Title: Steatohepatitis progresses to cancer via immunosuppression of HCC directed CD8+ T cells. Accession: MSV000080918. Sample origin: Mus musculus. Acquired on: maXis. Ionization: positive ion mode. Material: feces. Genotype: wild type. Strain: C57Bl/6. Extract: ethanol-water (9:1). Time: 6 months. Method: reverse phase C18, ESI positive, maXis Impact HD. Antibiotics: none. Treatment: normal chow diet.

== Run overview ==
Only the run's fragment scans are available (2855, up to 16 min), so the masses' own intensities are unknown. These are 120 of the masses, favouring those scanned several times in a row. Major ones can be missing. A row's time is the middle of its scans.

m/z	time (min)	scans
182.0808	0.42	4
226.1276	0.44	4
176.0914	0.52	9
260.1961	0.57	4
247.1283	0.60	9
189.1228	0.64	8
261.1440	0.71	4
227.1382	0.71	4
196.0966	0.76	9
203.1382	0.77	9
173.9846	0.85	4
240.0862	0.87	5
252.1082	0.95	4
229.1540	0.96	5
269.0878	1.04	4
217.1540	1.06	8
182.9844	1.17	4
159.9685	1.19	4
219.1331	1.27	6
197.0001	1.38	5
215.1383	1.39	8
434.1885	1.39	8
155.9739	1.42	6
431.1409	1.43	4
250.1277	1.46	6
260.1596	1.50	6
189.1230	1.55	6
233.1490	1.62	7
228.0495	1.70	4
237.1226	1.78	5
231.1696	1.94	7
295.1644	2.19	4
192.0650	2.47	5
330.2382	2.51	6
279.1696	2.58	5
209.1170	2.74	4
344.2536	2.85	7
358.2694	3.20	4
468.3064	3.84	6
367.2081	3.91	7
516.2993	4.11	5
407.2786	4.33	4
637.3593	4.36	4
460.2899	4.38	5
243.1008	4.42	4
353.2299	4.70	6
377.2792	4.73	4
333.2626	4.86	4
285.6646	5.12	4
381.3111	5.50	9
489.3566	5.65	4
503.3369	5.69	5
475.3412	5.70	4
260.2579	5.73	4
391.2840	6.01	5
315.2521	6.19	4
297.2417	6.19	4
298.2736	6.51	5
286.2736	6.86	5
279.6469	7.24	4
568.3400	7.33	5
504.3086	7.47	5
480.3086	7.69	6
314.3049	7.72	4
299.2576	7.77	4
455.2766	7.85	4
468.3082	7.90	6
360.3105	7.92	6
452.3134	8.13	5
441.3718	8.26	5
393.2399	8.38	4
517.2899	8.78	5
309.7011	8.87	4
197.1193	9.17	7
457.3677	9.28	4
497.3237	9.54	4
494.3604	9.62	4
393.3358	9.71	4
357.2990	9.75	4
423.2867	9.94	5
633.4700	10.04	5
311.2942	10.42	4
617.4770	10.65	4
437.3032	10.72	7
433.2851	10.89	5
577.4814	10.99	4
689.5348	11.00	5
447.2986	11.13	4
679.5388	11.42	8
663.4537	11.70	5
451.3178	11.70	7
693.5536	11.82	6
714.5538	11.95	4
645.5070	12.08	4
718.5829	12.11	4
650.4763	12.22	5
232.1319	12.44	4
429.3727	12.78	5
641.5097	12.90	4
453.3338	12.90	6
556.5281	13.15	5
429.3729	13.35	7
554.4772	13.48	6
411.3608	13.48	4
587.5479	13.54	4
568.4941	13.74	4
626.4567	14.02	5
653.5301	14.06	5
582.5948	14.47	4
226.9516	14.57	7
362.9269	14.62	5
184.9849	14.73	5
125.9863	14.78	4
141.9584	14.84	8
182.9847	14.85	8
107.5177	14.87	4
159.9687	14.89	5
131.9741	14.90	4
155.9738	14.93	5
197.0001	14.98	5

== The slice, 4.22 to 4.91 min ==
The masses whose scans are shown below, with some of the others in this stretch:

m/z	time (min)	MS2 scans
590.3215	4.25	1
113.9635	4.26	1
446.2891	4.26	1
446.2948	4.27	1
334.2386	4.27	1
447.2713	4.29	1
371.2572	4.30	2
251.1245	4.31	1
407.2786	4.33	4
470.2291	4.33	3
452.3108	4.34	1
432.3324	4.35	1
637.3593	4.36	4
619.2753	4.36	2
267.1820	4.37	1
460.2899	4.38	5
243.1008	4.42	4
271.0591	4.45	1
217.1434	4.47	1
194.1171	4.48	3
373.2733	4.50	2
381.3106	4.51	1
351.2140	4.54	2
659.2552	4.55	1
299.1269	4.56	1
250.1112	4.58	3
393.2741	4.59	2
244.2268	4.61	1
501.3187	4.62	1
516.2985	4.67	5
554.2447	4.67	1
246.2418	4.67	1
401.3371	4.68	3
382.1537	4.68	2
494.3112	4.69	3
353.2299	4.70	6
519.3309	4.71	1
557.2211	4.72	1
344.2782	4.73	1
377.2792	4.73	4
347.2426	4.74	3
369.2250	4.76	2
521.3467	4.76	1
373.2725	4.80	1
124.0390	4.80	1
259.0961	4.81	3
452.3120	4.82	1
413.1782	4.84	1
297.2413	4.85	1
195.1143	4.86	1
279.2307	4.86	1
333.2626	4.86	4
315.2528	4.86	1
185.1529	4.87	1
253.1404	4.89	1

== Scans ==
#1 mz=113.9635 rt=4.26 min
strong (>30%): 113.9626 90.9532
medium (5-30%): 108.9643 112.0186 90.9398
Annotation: Reads as inorganic or metal-containing ion.

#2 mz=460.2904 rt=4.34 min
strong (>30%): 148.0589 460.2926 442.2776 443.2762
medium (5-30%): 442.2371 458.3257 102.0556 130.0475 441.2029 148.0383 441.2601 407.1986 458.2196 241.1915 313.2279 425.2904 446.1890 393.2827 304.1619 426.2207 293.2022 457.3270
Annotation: Tentative composition C23H42NO8+. A better scan would help confirm this. Some main peaks are unassigned, so the spectrum may be mixed.

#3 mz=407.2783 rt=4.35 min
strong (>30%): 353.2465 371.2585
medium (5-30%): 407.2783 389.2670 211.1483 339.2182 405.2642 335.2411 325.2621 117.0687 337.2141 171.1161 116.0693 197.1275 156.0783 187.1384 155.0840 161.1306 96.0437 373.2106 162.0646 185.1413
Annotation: Likely formula C24H38O5 ([M+H]+, ion C24H39O5+). Likely class: Steroids and steroid derivatives.
Ranked candidates: 3-alpha-7-beta-12-keto, CC(CCC(=O)O)C1CCC2C3C(O)CC4CC(O)CCC4(C)C3CC(=O)C12C as [M+H]+: 0.12; 7-Ketodeoxycholic acid, CC(CCC(=O)O)C1CCC2C3C(=O)CC4CC(O)CCC4(C)C3CC(O)C12C as [M+H]+: 0.07; CC(CCC(=O)O)C1CCC2C3C(O)C(O)C4CC(O)CCC4(C)C3CC(O)C12C as [M+H-H2O]+: 0.04; other: 0.77
Assigned peaks: 407.2783: precursor; 389.2670: C24H37O4+ (loss of H2O); 371.2585: C24H35O3+ (loss of 2 H2O); 353.2465: C24H33O2+ (loss of 3 H2O); 339.2182: C19H31O5+ (loss of C5H8); 337.2141: C23H29O2+; 211.1483: C16H19+; 171.1161: C13H15+

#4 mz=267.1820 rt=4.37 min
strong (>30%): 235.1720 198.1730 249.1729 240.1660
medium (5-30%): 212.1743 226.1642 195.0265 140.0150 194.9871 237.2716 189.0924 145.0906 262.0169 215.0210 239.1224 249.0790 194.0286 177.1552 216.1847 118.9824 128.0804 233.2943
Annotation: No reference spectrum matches. Formula: undetermined. Neutral losses: H2O to 249.1729.

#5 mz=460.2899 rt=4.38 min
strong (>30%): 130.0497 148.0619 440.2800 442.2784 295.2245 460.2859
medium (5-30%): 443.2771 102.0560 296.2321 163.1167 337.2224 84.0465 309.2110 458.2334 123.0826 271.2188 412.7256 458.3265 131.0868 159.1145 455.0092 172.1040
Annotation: Tentative composition C23H42NO8+.

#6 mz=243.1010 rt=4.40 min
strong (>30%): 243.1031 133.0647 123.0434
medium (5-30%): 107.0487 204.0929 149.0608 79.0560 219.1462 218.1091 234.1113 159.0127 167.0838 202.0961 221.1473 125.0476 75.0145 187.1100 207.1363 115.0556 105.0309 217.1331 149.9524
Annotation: [M+H]+ of C15H14O3; best candidate, uncertain: Equol, Oc1ccc(C2COc3cc(O)ccc3C2)cc1.
Ranked candidates for C15H14O3 [M+H]+: Equol, Oc1ccc(C2COc3cc(O)ccc3C2)cc1: 0.58; 7,4'-Dihydroxyflavan, Oc1ccc(C2CCc3ccc(O)cc3O2)cc1: 0.03; 2-(3-hydroxyphenyl)-3,4-dihydro-2H-chromen-7-ol, Oc1cccc(C2CCc3ccc(O)cc3O2)c1: 0.03; other: 0.36
Assigned peaks: 243.1031: precursor; 133.0647: C9H9O+; 123.0434: C7H7O2+; 107.0487: C7H7O+

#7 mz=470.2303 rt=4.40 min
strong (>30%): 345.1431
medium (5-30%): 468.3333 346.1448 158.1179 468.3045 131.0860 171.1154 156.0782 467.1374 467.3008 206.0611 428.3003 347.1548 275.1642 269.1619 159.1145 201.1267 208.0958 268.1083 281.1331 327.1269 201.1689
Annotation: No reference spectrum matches. Formula: undetermined. Fragments with one fitting formula: 158.1179 C8H16NO2+, 131.0860 C10H11+.

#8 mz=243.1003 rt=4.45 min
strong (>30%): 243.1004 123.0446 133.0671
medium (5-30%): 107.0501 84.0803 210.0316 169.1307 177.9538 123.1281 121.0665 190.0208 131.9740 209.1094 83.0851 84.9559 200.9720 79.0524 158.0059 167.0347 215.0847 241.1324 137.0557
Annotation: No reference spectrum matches. Formula: undetermined. Fragments with one fitting formula: 123.0446 C7H7O2+, 84.0803 C5H10N+, 83.0851 C6H11+.

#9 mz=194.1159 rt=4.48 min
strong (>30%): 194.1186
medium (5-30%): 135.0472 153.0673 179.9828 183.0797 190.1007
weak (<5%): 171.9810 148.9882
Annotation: Tentative composition C11H16NO2+. A better scan would help confirm this.

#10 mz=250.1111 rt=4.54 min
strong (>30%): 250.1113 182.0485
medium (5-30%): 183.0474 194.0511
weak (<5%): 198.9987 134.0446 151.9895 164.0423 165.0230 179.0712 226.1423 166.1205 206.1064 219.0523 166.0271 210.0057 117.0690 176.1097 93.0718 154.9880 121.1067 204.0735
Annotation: [M+H]+ of C11H15N5S; best candidate, uncertain: N-(3-methylbut-2-enyl)-2-methylsulfanyl-7H-purin-6-amine, CSc1nc(NCC=C(C)C)c2[nH]cnc2n1. A better scan would help confirm this.
Ranked candidates for C11H15N5S [M+H]+: N-(3-methylbut-2-enyl)-2-methylsulfanyl-7H-purin-6-amine, CSc1nc(NCC=C(C)C)c2[nH]cnc2n1: 0.54; other: 0.46
Assigned peaks: 250.1113: precursor; 182.0485: C6H8N5S+ (loss of C5H8); 165.0230: C6H5N4S+ (loss of C5H11N)

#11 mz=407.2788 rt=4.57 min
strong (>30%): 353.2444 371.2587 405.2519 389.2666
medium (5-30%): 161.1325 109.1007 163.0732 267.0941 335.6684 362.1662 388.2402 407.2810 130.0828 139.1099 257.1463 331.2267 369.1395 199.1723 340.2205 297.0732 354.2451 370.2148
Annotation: Likely formula C24H38O5 ([M+H]+, ion C24H39O5+). Some main peaks are unassigned, so the spectrum may be mixed.

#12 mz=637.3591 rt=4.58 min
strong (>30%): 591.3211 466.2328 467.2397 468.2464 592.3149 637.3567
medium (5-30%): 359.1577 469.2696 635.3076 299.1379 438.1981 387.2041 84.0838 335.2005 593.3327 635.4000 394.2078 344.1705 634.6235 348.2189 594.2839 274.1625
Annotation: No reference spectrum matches. Formula: undetermined. Neutral losses: C2H6O to 591.3211.

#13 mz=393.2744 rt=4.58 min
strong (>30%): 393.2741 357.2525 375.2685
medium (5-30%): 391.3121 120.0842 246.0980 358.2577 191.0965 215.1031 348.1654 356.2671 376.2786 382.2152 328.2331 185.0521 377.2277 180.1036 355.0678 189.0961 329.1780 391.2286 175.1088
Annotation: Tentative composition C22H37N2O4+.

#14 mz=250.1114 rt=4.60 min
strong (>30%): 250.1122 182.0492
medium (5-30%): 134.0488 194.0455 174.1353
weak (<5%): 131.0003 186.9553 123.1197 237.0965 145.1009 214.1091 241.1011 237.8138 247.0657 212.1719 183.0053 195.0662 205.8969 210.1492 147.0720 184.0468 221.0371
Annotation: Tentative composition C11H16N5S+.
Ranked candidates for C11H15N5S [M+H]+: N-(3-methylbut-2-enyl)-2-methylsulfanyl-7H-purin-6-amine, CSc1nc(NCC=C(C)C)c2[nH]cnc2n1: 0.31; N-(3-methylbut-3-enyl)-2-methylsulfanyl-7H-purin-6-amine, C=C(C)CCNc1nc(SC)nc2nc[nH]c12: 0.04; other: 0.65
Assigned peaks: 250.1122: precursor; 214.1091: C11H12N5+; 182.0492: C6H8N5S+ (loss of C5H8)

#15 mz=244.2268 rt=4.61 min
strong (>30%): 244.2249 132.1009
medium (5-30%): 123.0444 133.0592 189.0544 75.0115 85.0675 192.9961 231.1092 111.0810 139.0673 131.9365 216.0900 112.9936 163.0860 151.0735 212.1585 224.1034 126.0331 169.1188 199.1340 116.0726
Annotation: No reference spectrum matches. Formula: undetermined.

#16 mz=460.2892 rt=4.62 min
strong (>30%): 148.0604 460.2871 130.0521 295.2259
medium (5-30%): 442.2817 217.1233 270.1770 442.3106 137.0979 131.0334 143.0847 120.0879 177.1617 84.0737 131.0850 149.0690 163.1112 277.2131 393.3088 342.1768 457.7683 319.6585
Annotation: Tentative composition C23H42NO8+.
Assigned peaks: 460.2871: precursor; 442.2817: C23H40NO7+ (loss of H2O); 295.2259: C18H31O3+; 217.1233: C14H17O2+; 163.1112: C11H15O+; 148.0604: C5H10NO4+; 143.0847: C11H11+; 131.0850: C10H11+; 131.0334: C5H7O4+

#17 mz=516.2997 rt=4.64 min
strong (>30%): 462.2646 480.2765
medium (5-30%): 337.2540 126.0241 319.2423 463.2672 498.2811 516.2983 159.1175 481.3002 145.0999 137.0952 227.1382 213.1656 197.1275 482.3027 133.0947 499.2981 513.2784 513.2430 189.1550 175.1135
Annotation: Ion formula C26H46NO7S+; adduct and structure open. Likely class: Steroids and steroid derivatives.
Ranked candidates for C26H45NO7S [M+H]+: taurohyocholic acid, CC(CCC(=O)NCCS(=O)(=O)O)C1CCC2C3C(O)C(O)C4CC(O)CCC4(C)C3CCC12C: 0.19; CC(CCC(=O)NCCS(=O)(=O)O)C1CCC2C3(O)CCC4CC(O)CCC4(C)C3CC(O)C12C: 0.05; Taurocholic acid, CC(CCC(=O)NCCS(=O)(=O)O)C1CCC2C3C(O)CC4CC(O)CCC4(C)C3CC(O)C12C: 0.03; other: 0.73
Assigned peaks: 516.2983: precursor; 481.3002: C26H43NO7+•; 480.2765: C26H42NO5S+ (loss of 2 H2O); 319.2423: C24H31+; 159.1175: C12H15+; 137.0952: C9H13O+

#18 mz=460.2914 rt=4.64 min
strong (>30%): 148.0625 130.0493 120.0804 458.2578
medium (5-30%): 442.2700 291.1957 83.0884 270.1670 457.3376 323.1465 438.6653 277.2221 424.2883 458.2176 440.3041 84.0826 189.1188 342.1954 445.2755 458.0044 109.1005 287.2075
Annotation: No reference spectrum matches. Formula: undetermined. Fragments with one fitting formula: 130.0493 C5H8NO3+, 120.0804 C8H10N+, 109.1005 C8H13+.

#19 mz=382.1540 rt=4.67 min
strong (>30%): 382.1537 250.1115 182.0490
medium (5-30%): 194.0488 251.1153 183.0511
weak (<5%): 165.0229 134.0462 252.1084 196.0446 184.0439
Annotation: [M+H]+ of C16H23N5O4S, probably CSc1nc(NCC=C(C)C)c2ncn(C3OC(CO)C(O)C3O)c2n1. Likely class: Purine nucleosides.
Ranked candidates for C16H23N5O4S [M+H]+: CSc1nc(NCC=C(C)C)c2ncn(C3OC(CO)C(O)C3O)c2n1: 0.74; other: 0.26
Assigned peaks: 382.1537: precursor; 250.1115: C11H16N5S+ (*n1cnc2c(NCC=C(C)C)nc(SC)nc21); 165.0229: C6H5N4S+

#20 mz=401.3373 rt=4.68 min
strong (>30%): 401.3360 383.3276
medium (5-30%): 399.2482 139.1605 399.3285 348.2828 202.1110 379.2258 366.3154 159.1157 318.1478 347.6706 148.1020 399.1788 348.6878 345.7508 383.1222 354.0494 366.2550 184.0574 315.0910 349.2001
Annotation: Tentative composition C22H45N2O4+. A better scan would help confirm this. Some main peaks are unassigned, so the spectrum may be mixed.

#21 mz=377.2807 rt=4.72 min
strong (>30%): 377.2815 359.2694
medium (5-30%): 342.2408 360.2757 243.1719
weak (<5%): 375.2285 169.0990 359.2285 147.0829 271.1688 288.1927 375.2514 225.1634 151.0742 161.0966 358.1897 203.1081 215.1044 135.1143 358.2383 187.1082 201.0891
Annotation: Tentative composition C22H37N2O3+. A better scan would help confirm this.
Assigned peaks: 377.2815: precursor; 359.2694: C22H35N2O2+ (loss of H2O); 342.2408: C22H32NO2+ (loss of H2O + NH3); 187.1082: C8H15N2O3+; 161.0966: C11H13O+

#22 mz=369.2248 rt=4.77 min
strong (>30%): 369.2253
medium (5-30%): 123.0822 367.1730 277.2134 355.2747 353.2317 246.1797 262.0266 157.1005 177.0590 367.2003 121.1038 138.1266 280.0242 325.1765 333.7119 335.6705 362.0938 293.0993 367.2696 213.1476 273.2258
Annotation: Tentative composition C18H34NaO6+. This ion alone may not settle the call. Some main peaks are unassigned, so the spectrum may be mixed.

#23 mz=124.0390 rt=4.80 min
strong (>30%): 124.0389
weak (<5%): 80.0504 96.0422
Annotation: [M+H]+ of C6H5NO2; best candidate, uncertain: nicotinic acid, O=C(O)c1cccnc1. Likely class: Pyridines and derivatives.
Ranked candidates for C6H5NO2 [M+H]+: nicotinic acid, O=C(O)c1cccnc1: 0.65; Isonicotinic acid, O=C(O)c1ccncc1: 0.18; other: 0.17
Assigned peaks: 124.0389: precursor; 80.0504: C5H6N+ (loss of CO2)

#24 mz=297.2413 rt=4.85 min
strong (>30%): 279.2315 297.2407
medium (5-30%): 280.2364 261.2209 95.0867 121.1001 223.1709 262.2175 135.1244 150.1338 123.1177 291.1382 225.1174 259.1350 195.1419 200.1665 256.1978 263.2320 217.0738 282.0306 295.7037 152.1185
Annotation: Ion formula C18H33O3+; adduct and structure open.

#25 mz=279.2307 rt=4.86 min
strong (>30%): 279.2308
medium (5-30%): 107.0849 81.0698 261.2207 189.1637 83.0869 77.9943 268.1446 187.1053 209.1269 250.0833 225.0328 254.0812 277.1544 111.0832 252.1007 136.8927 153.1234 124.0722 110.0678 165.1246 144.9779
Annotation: Ion formula C18H31O2+; adduct and structure open.

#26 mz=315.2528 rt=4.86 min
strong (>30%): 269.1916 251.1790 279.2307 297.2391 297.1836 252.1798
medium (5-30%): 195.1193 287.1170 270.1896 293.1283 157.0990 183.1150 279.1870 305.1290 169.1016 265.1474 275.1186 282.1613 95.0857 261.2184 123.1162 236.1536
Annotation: Tentative composition C18H35O4+. Some main peaks are unassigned, so the spectrum may be mixed.

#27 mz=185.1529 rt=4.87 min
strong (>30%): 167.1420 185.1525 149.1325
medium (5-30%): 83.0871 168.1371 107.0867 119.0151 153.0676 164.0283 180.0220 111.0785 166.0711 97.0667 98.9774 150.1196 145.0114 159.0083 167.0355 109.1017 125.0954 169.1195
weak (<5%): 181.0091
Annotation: Likely formula C11H20O2 ([M+H]+, ion C11H21O2+). Likely class: Lactones.
Ranked candidates for C11H20O2 [M+H]+: CCCCCCC1(C)CCC(=O)O1: 0.25; delta-Undecalactone, CCCCCCC1CCCC(=O)O1: 0.18; 9-Methyldecano-4-lactone, CC(C)CCCCC1CCC(=O)O1: 0.09; other: 0.48
Assigned peaks: 185.1525: precursor; 167.1420: C11H19O+ (loss of H2O); 149.1325: C11H17+ (loss of 2 H2O); 125.0954: C8H13O+ (loss of C3H8O); 109.1017: C8H13+ (loss of C3H8O2)

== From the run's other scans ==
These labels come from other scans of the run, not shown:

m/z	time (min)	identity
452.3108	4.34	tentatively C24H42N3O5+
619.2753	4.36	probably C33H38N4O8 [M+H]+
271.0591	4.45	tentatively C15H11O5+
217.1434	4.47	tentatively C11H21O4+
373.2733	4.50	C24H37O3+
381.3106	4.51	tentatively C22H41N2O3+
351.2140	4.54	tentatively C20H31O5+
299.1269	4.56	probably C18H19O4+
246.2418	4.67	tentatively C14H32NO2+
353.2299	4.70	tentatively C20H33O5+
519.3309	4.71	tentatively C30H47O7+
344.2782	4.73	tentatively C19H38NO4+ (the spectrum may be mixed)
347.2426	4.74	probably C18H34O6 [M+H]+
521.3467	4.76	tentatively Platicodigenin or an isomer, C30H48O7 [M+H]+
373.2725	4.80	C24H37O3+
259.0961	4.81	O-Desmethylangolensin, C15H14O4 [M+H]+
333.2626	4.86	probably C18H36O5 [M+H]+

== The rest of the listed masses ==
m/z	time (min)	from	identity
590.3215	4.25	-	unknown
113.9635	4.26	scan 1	probably an inorganic or metal-containing ion
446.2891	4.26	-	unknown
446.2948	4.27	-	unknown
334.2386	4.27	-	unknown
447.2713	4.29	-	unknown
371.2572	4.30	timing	probably [M+H-2H2O]+ of the molecule that gives 407.2786 (C24H38O5)
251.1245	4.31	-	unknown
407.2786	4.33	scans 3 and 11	probably C24H38O5 [M+H]+
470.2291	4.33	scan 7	unknown
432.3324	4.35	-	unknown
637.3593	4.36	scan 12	unknown
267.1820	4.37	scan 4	unknown
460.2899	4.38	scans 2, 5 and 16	tentatively C23H42NO8+ (the spectrum may be mixed)
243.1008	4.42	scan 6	tentatively Equol, C15H14O3 [M+H]+
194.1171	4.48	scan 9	tentatively C11H16NO2+
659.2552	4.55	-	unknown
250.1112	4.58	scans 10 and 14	tentatively N-(3-methylbut-2-enyl)-2-methylsulfanyl-7H-purin-6-amine, C11H15N5S [M+H]+
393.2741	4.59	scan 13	tentatively C22H37N2O4+
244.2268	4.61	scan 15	unknown
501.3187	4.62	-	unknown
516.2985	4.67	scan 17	C26H46NO7S+
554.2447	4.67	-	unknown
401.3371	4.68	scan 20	tentatively C22H45N2O4+ (the spectrum may be mixed)
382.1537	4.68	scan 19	likely CSc1nc(NCC=C(C)C)c2ncn(C3OC(CO)C(O)C3O)c2n1, C16H23N5O4S [M+H]+
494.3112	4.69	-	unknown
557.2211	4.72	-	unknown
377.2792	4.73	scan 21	tentatively C22H37N2O3+
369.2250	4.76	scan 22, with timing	probably [M+Na]+ of the molecule that gives 347.2426 (C18H34O6)
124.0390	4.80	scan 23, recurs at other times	tentatively nicotinic acid, C6H5NO2 [M+H]+ (perhaps background, or a peak's tail)
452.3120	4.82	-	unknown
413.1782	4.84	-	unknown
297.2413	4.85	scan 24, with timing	probably [M+H-2H2O]+ of the molecule that gives 333.2626 (C18H36O5)
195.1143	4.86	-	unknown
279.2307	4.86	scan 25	probably C18H31O2+
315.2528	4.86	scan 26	tentatively C18H35O4+ (the spectrum may be mixed)
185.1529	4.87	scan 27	probably C11H20O2 [M+H]+
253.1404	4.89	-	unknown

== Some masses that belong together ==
- At 4.33 min, 2 masses probably come from one molecule, C24H38O5: 407.2786 [M+H]+ and 371.2572 [M+H-2H2O]+.
- At 4.74 min, 2 masses probably come from one molecule, C18H34O6: 347.2426 [M+H]+ and 369.2250 [M+Na]+.
- At 4.86 min, 2 masses probably come from one molecule, C18H36O5: 333.2626 [M+H]+ and 297.2413 [M+H-2H2O]+.